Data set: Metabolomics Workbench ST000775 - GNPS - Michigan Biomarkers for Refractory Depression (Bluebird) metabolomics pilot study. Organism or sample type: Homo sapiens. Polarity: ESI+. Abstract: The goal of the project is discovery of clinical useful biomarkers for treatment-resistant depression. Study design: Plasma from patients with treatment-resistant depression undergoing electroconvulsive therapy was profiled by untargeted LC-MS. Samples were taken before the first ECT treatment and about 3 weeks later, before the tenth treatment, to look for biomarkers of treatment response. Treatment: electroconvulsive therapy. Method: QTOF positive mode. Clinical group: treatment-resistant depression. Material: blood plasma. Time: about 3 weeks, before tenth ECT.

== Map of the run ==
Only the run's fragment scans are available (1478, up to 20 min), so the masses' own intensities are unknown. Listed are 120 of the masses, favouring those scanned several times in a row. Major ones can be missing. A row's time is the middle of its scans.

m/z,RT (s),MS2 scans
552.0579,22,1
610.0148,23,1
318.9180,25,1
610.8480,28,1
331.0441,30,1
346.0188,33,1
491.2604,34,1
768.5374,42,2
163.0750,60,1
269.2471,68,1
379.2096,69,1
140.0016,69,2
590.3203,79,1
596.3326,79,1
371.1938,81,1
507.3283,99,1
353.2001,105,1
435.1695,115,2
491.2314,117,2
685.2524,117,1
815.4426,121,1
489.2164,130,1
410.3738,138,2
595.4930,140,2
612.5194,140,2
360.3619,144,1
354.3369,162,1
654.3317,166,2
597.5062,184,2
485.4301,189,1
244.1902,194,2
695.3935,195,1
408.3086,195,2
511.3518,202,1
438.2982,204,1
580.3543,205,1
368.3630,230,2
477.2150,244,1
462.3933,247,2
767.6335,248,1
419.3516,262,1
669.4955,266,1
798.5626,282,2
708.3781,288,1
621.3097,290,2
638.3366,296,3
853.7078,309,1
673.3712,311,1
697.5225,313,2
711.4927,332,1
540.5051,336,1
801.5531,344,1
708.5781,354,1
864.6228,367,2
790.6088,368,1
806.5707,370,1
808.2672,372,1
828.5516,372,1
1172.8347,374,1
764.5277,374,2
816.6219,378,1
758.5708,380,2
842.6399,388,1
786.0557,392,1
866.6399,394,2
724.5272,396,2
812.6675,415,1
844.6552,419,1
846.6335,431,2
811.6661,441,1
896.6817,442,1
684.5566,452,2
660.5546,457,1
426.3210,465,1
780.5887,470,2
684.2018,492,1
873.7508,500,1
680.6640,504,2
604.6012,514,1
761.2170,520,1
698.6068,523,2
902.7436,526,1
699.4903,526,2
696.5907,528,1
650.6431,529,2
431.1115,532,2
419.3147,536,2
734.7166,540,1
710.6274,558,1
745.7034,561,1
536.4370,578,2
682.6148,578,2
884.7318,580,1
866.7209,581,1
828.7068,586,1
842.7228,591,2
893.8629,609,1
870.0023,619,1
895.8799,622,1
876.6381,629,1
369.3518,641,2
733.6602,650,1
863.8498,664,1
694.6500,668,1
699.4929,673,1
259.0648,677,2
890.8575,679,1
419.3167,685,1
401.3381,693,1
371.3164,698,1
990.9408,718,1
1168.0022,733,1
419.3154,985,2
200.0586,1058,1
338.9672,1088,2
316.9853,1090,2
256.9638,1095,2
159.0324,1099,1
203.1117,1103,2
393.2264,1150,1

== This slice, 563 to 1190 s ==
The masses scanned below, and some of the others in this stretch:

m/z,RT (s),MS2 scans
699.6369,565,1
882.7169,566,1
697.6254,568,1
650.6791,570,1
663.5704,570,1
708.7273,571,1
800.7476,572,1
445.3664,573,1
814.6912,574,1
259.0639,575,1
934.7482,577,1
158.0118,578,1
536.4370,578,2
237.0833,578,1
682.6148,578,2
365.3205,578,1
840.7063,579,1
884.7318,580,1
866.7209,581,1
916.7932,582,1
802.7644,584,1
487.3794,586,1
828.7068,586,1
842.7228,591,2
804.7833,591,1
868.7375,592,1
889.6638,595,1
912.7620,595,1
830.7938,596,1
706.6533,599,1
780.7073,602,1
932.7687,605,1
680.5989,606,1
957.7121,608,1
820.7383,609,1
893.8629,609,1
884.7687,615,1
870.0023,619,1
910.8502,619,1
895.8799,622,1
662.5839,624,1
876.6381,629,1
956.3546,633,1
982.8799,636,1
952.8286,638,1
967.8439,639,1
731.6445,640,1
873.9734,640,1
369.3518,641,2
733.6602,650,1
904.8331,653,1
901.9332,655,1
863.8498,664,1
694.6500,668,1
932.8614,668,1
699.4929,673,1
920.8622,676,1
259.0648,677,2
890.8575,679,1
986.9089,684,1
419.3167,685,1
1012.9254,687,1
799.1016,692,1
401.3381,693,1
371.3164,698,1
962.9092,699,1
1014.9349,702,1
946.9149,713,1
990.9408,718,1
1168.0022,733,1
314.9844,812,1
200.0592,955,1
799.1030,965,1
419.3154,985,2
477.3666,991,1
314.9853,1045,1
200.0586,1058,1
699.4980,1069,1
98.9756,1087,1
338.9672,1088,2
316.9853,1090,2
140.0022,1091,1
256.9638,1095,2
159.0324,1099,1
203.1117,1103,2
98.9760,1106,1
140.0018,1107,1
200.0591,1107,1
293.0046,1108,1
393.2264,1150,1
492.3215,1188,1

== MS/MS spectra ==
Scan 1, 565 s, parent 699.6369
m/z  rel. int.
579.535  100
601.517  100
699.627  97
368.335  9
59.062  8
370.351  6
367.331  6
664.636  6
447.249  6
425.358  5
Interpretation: Likely inorganic or metal-containing ion. (p = 0.80)

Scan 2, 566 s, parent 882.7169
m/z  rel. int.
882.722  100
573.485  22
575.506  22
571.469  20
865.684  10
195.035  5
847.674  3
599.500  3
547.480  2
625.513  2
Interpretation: C55H96NO7+; most likely C55H92O7 as [M+NH4]+. No structure assigned. (p = 0.72). Class: Glycerolipids.
Peaks: 882.722 = C55H96NO7+ precursor; 575.506 = C37H67O4+; 573.485 = C37H65O4+

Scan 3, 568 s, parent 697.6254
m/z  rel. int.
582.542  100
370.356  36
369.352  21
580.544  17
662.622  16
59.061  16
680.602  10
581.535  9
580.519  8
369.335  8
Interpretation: Mass differences fit NH3 to 680.602. Low-mass fragments fit 59.061 C2H7N2+.

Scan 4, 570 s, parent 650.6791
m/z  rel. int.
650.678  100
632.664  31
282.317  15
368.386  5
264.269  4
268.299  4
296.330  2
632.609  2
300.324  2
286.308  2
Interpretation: The ion is C43H88NO2+. This scan alone may not settle the call.

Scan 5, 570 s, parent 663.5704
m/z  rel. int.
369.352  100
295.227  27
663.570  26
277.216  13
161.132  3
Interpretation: C45H75O3+; most likely C45H74O3 as [M+H]+. No structure assigned. (p = 1.00). Class: Steroids and steroid derivatives.
Peaks: 663.570 = C45H75O3+ precursor; 369.352 = C27H45+; 295.227 = C18H31O3+; 277.216 = C18H29O2+
Structure candidates for C45H74O3 [M+H]+, most likely first: CCCCCc1oc(CCCCCCC(=O)OC2CCC3(C)C(=CCC4C3CCC3(C)C(C(C)CCCC(C)C)CCC43)C2)c(C)c1C (14%); something else (86%)

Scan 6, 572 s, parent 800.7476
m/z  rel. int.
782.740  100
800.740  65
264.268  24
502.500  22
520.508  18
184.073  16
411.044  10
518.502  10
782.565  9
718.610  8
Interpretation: C52H98NO4+; most likely C52H97NO4 as [M+H]+. No structure assigned. This scan alone may not settle the call. (p = 0.84).
Peaks: 782.740 = C52H96NO3+ (loss of H2O); 520.508 = C34H66NO2+; 502.500 = C34H64NO+; 264.268 = C18H34N+
Structure candidates for C52H97NO4 [M+H]+, most likely first: CCCCCC=CCC=CCCCCCCCC(=O)OCC(NC(=O)CCCCCCCCCCCCCCC)C(O)C=CCCCCCCCCCCCCC (in silico) (14%); something else (86%)

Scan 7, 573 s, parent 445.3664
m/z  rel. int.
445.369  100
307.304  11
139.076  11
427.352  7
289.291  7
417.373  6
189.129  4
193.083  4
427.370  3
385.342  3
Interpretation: The ion is C29H49O3+. This scan alone may not settle the call.

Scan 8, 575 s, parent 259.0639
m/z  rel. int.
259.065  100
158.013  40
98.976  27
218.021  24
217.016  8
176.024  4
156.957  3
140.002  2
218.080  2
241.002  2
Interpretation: Likely iron adduct ion: FeC13H17NO+. (p = 0.67)

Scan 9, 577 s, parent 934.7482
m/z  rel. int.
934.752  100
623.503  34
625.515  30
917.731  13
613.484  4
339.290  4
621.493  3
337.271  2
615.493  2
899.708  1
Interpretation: C59H100NO7+; most likely C59H96O7 as [M+NH4]+. No structure assigned. (p = 0.88). Class: Glycerolipids.
Peaks: 934.752 = C59H100NO7+ precursor; 917.731 = C59H97O7+ (loss of NH3); 623.503 = C41H67O4+; 621.493 = C41H65O4+; 613.484 = C39H65O5+; 339.290 = C21H39O3+

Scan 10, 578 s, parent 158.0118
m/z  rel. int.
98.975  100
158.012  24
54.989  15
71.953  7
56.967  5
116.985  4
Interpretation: Likely inorganic or metal-containing ion. (p = 0.80)

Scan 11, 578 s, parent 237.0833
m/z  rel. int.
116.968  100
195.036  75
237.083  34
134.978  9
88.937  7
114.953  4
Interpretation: Likely inorganic or metal-containing ion. (p = 0.93)

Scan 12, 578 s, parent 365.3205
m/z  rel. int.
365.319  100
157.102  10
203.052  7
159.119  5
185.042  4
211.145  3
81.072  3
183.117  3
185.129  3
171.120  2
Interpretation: Best ion formula, uncertain: C27H41+.

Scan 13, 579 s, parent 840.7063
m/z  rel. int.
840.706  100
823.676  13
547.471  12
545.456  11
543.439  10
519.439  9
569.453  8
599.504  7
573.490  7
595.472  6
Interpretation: The ion is C53H94NO6+. (p = 0.95). Class: Glycerolipids.
Peaks: 840.706 = C53H94NO6+ precursor; 599.504 = C39H67O4+; 595.472 = C39H63O4+; 573.490 = C37H65O4+; 547.471 = C35H63O4+; 545.456 = C35H61O4+; 543.439 = C35H59O4+; 519.439 = C33H59O4+

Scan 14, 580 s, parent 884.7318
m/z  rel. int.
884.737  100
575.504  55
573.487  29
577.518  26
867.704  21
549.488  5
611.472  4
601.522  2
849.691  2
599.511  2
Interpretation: Best ion formula, uncertain: C55H98NO7+.
Peaks: 884.737 = C55H98NO7+ precursor; 867.704 = C55H95O7+ (loss of NH3); 611.472 = C39H63O5+; 601.522 = C39H69O4+; 577.518 = C37H69O4+; 575.504 = C37H67O4+; 573.487 = C37H65O4+; 549.488 = C35H65O4+

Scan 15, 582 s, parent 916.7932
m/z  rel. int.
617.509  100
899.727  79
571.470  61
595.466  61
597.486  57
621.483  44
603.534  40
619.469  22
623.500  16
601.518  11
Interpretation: The ion is C57H106NO7+.

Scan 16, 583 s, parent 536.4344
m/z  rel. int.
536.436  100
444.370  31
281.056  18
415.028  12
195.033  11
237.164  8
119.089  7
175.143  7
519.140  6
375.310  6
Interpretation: Unassigned.

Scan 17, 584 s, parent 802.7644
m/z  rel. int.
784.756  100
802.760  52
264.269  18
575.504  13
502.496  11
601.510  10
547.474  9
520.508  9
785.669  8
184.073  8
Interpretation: C52H100NO4+; most likely C52H99NO4 as [M+H]+. No structure assigned. (p = 0.85).
Peaks: 802.760 = C52H100NO4+ precursor; 784.756 = C52H98NO3+ (loss of H2O); 575.504 = C37H67O4+; 547.474 = C35H63O4+; 520.508 = C34H66NO2+; 502.496 = C34H64NO+; 264.269 = C18H34N+
Structure candidates for C52H99NO4 [M+H]+, most likely first: CCCCCCCCC=CCCCCCCCC(=O)OCC(NC(=O)CCCCCCCCCCCCCCC)C(O)C=CCCCCCCCCCCCCC (52%); CCCCCCCCC=CCCCCCCCC(=O)NC(COC(=O)CCCCCCCCCCCCCCC)C(O)C=CCCCCCCCCCCCCC (16%); something else (32%)

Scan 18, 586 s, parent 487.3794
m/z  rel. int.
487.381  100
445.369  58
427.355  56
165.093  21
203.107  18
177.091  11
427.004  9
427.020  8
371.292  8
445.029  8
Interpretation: Best ion formula, uncertain: C31H51O4+. This scan alone may not settle the call. (p = 0.68).
Peaks: 487.381 = C31H51O4+ precursor; 445.369 = C29H49O3+ (loss of C2H2O); 427.355 = C29H47O2+ (loss of C2H4O2); 203.107 = C13H15O2+; 177.091 = C11H13O2+

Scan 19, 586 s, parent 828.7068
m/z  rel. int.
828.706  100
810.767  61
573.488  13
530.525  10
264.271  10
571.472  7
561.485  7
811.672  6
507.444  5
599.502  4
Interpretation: Best ion formula, uncertain: C52H94NO6+.

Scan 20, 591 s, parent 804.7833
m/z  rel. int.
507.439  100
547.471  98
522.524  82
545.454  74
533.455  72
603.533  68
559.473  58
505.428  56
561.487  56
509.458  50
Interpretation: Best ion formula, uncertain: C52H102NO4+.

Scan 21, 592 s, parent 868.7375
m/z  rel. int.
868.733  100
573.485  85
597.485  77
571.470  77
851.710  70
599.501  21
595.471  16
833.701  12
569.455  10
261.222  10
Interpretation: Lipid: TG 52:6 (C55H94O6, [M+NH4]+). Only the total of carbons and double bonds is known.
Peaks: 868.733 = C55H98NO6+ precursor; 851.710 = C55H95O6+ (loss of NH3); 833.701 = C55H93O5+ (loss of H2O + NH3); 599.501 = C39H67O4+; 597.485 = C39H65O4+; 595.471 = C39H63O4+; 573.485 = C37H65O4+; 571.470 = C37H63O4+; 569.455 = C37H61O4+; 261.222 = C18H29O+

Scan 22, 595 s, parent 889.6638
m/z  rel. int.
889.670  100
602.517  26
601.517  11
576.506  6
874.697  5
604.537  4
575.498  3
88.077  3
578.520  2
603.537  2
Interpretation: Elutes with scan 21, and together they fit one molecule, C55H94O6, as [M+NH4]+ there and [M+K]+ here. The ion is then C55H94KO6+.
Peaks: 889.670 = C55H94KO6+ precursor; 604.537 = C41H73K+•; 603.537 = C39H71O4+; 602.517 = C41H71K+•; 601.517 = C39H69O4+; 576.506 = C39H69K+•; 575.498 = C39H68K+

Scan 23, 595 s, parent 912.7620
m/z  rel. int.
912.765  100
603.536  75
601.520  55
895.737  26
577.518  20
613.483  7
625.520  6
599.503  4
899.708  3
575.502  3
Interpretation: Best ion formula, uncertain: C57H102NO7+.
Peaks: 912.765 = C57H102NO7+ precursor; 895.737 = C57H99O7+ (loss of NH3); 625.520 = C41H69O4+; 613.483 = C39H65O5+; 603.536 = C39H71O4+; 601.520 = C39H69O4+; 599.503 = C39H67O4+; 577.518 = C37H69O4+

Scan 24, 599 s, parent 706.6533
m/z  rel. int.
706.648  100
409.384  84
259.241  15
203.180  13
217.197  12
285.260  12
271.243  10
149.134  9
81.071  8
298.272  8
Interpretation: C48H84NO2+; most likely C48H80O2 as [M+NH4]+. No structure assigned. (p = 0.82).
Peaks: 706.648 = C48H84NO2+ precursor; 409.384 = C30H49+; 285.260 = C21H33+; 271.243 = C20H31+; 259.241 = C19H31+; 217.197 = C16H25+; 203.180 = C15H23+; 149.134 = C11H17+; 81.071 = C6H9+

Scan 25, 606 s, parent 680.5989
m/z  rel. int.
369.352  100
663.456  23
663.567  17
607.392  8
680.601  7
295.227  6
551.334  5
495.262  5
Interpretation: C45H78NO3+; most likely C45H74O3 as [M+NH4]+. No structure assigned. (p = 1.00). Class: Steroids and steroid derivatives.
Peaks: 680.601 = C45H78NO3+ precursor; 369.352 = C27H45+; 295.227 = C18H31O3+

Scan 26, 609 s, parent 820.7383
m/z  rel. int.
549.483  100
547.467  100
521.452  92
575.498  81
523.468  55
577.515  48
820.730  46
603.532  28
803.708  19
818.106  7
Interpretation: The ion is C51H98NO6+. This scan alone may not settle the call.

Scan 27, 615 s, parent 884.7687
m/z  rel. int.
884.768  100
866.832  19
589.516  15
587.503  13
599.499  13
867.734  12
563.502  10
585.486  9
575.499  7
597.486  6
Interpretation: The ion is C56H102NO6+.

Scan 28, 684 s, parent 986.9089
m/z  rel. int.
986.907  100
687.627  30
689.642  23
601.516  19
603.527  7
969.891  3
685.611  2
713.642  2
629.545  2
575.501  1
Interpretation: The ion is C63H120NO6+. (p = 1.00). Class: Glycerolipids.
Peaks: 986.907 = C63H120NO6+ precursor; 969.891 = C63H117O6+ (loss of NH3); 713.642 = C47H85O4+; 689.642 = C45H85O4+; 687.627 = C45H83O4+; 685.611 = C45H81O4+; 603.527 = C38H69NO4+•; 575.501 = C37H67O4+

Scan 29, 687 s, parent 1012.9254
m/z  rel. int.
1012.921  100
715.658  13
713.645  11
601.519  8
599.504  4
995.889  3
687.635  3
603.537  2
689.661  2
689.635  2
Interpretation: Formula only (level 4): ion C65H122NO6+; adduct uncertain.
Peaks: 1012.921 = C65H122NO6+ precursor; 715.658 = C47H87O4+; 713.645 = C47H85O4+; 689.635 = C44H83NO4+•; 687.635 = C45H83O4+; 603.537 = C39H71O4+; 601.519 = C39H69O4+; 599.504 = C39H67O4+

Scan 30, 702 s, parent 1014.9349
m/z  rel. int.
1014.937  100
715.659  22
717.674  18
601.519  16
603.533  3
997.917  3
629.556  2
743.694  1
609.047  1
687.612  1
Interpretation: Best ion formula, uncertain: C65H124NO6+.
Peaks: 1014.937 = C65H124NO6+ precursor; 997.917 = C65H121O6+ (loss of NH3); 743.694 = C49H91O4+; 717.674 = C47H89O4+; 715.659 = C47H87O4+; 629.556 = C41H73O4+; 603.533 = C39H71O4+; 601.519 = C39H69O4+

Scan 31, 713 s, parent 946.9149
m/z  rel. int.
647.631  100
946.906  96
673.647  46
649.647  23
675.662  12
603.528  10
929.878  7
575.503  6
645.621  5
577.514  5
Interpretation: Best formula C61H116O5 as [M+NH4]+; not identified further.
Peaks: 675.662 = C45H87O3+; 673.647 = C45H85O3+; 649.647 = C43H85O3+; 647.631 = C43H83O3+; 645.621 = C43H81O3+

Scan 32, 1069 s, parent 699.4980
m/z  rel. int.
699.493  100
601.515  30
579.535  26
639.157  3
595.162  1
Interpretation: C37H73NaO8P+; most likely C37H73O8P as [M+Na]+. No structure assigned. (p = 0.90). Class: Glycerophospholipids.
Peaks: 699.493 = C37H73NaO8P+ precursor; 601.515 = C37H70NaO4+ (loss of H3PO4); 579.535 = C35H72NaO4+ (loss of C2HO4P)

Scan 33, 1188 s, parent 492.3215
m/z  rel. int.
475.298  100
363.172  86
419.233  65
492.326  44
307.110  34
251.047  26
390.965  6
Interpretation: C28H47NO4P+; most likely C28H43O4P as [M+NH4]+. No structure assigned. (p = 0.94). Class: Organic phosphoric acids and derivatives.
Peaks: 492.326 = C28H47NO4P+ precursor; 475.298 = C28H44O4P+ (loss of NH3); 419.233 = C24H36O4P+ (loss of C4H11N); 363.172 = C20H28O4P+ (loss of C8H19N); 307.110 = C16H20O4P+ (loss of C12H27N); 251.047 = C12H12O4P+
Structure candidates for C28H43O4P [M+NH4]+, most likely first: bis(2,4-ditert-butylphenyl) hydrogen phosphate, CC(C)(C)c1ccc(OP(=O)(O)Oc2ccc(C(C)(C)C)cc2C(C)(C)C)c(C(C)(C)C)c1 (43%); something else (57%)

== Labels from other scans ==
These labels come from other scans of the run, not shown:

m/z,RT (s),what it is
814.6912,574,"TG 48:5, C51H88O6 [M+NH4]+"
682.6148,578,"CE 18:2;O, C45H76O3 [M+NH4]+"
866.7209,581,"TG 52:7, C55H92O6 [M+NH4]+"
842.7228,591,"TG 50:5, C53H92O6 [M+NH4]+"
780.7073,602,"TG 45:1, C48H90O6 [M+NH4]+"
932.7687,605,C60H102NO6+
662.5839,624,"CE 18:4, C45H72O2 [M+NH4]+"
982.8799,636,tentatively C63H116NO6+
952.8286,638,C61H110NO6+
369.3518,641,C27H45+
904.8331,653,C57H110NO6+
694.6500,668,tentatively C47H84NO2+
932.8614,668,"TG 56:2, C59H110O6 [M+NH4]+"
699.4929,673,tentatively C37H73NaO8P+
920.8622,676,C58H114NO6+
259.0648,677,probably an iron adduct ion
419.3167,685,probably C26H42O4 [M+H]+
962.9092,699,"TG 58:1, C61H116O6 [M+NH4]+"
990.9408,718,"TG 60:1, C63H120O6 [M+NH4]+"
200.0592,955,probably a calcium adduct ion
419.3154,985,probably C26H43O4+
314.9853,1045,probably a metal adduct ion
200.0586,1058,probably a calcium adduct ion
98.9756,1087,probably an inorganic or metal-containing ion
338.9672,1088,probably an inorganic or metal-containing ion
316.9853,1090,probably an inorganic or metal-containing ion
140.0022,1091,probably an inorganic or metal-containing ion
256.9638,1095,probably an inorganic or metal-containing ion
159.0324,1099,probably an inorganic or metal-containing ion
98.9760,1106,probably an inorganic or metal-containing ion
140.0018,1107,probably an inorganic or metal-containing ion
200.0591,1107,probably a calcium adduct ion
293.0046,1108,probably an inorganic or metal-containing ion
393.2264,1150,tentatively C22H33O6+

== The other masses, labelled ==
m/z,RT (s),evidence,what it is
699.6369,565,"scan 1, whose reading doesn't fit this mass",unlabelled
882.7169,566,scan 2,probably C55H92O7 [M+NH4]+
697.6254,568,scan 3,unlabelled
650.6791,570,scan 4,probably C43H88NO2+
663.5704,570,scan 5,probably C45H74O3 [M+H]+
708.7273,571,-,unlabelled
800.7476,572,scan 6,probably C52H97NO4 [M+H]+
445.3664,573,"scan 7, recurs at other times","probably C29H49O3+ (perhaps background, or a peak's tail)"
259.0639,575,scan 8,probably an iron adduct ion
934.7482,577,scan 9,probably C59H96O7 [M+NH4]+
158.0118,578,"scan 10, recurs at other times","probably an inorganic or metal-containing ion (perhaps background, or a peak's tail)"
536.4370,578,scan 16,unlabelled
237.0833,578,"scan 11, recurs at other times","probably an inorganic or metal-containing ion (perhaps background, or a peak's tail)"
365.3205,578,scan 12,tentatively C27H41+
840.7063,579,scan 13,C53H94NO6+
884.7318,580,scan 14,tentatively C55H98NO7+
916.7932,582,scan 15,probably C57H106NO7+
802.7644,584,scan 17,probably C52H99NO4 [M+H]+
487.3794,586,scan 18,tentatively C31H51O4+
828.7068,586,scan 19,tentatively C52H94NO6+
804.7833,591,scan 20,tentatively C52H102NO4+
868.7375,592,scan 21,"TG 52:6, C55H94O6 [M+NH4]+"
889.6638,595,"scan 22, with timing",probably [M+K]+ of the molecule that gives 868.7375 (TG 52:6)
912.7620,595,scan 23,tentatively C57H102NO7+
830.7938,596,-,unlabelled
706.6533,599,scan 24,probably C48H80O2 [M+NH4]+
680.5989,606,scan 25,probably C45H74O3 [M+NH4]+
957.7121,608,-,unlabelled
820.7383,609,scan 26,probably C51H98NO6+
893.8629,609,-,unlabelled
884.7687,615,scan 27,probably C56H102NO6+
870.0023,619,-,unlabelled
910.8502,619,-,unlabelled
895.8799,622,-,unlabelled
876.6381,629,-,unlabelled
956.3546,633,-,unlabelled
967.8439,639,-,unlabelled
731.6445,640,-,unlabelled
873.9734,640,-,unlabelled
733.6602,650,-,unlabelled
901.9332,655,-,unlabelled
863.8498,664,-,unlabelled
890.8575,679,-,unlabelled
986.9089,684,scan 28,C63H120NO6+
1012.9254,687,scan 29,C65H122NO6+
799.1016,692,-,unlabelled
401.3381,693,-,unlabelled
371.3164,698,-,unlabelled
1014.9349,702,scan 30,tentatively C65H124NO6+
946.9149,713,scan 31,probably C61H116O5 [M+NH4]+
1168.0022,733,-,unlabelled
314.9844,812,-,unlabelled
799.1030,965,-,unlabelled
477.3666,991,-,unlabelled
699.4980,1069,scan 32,probably C37H73O8P [M+Na]+
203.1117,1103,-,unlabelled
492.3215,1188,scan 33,probably C28H43O4P [M+NH4]+

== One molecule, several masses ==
- At 592 s, 2 masses probably come from one molecule, TG 52:6 (C55H94O6): 868.7375 [M+NH4]+ and 889.6638 [M+K]+.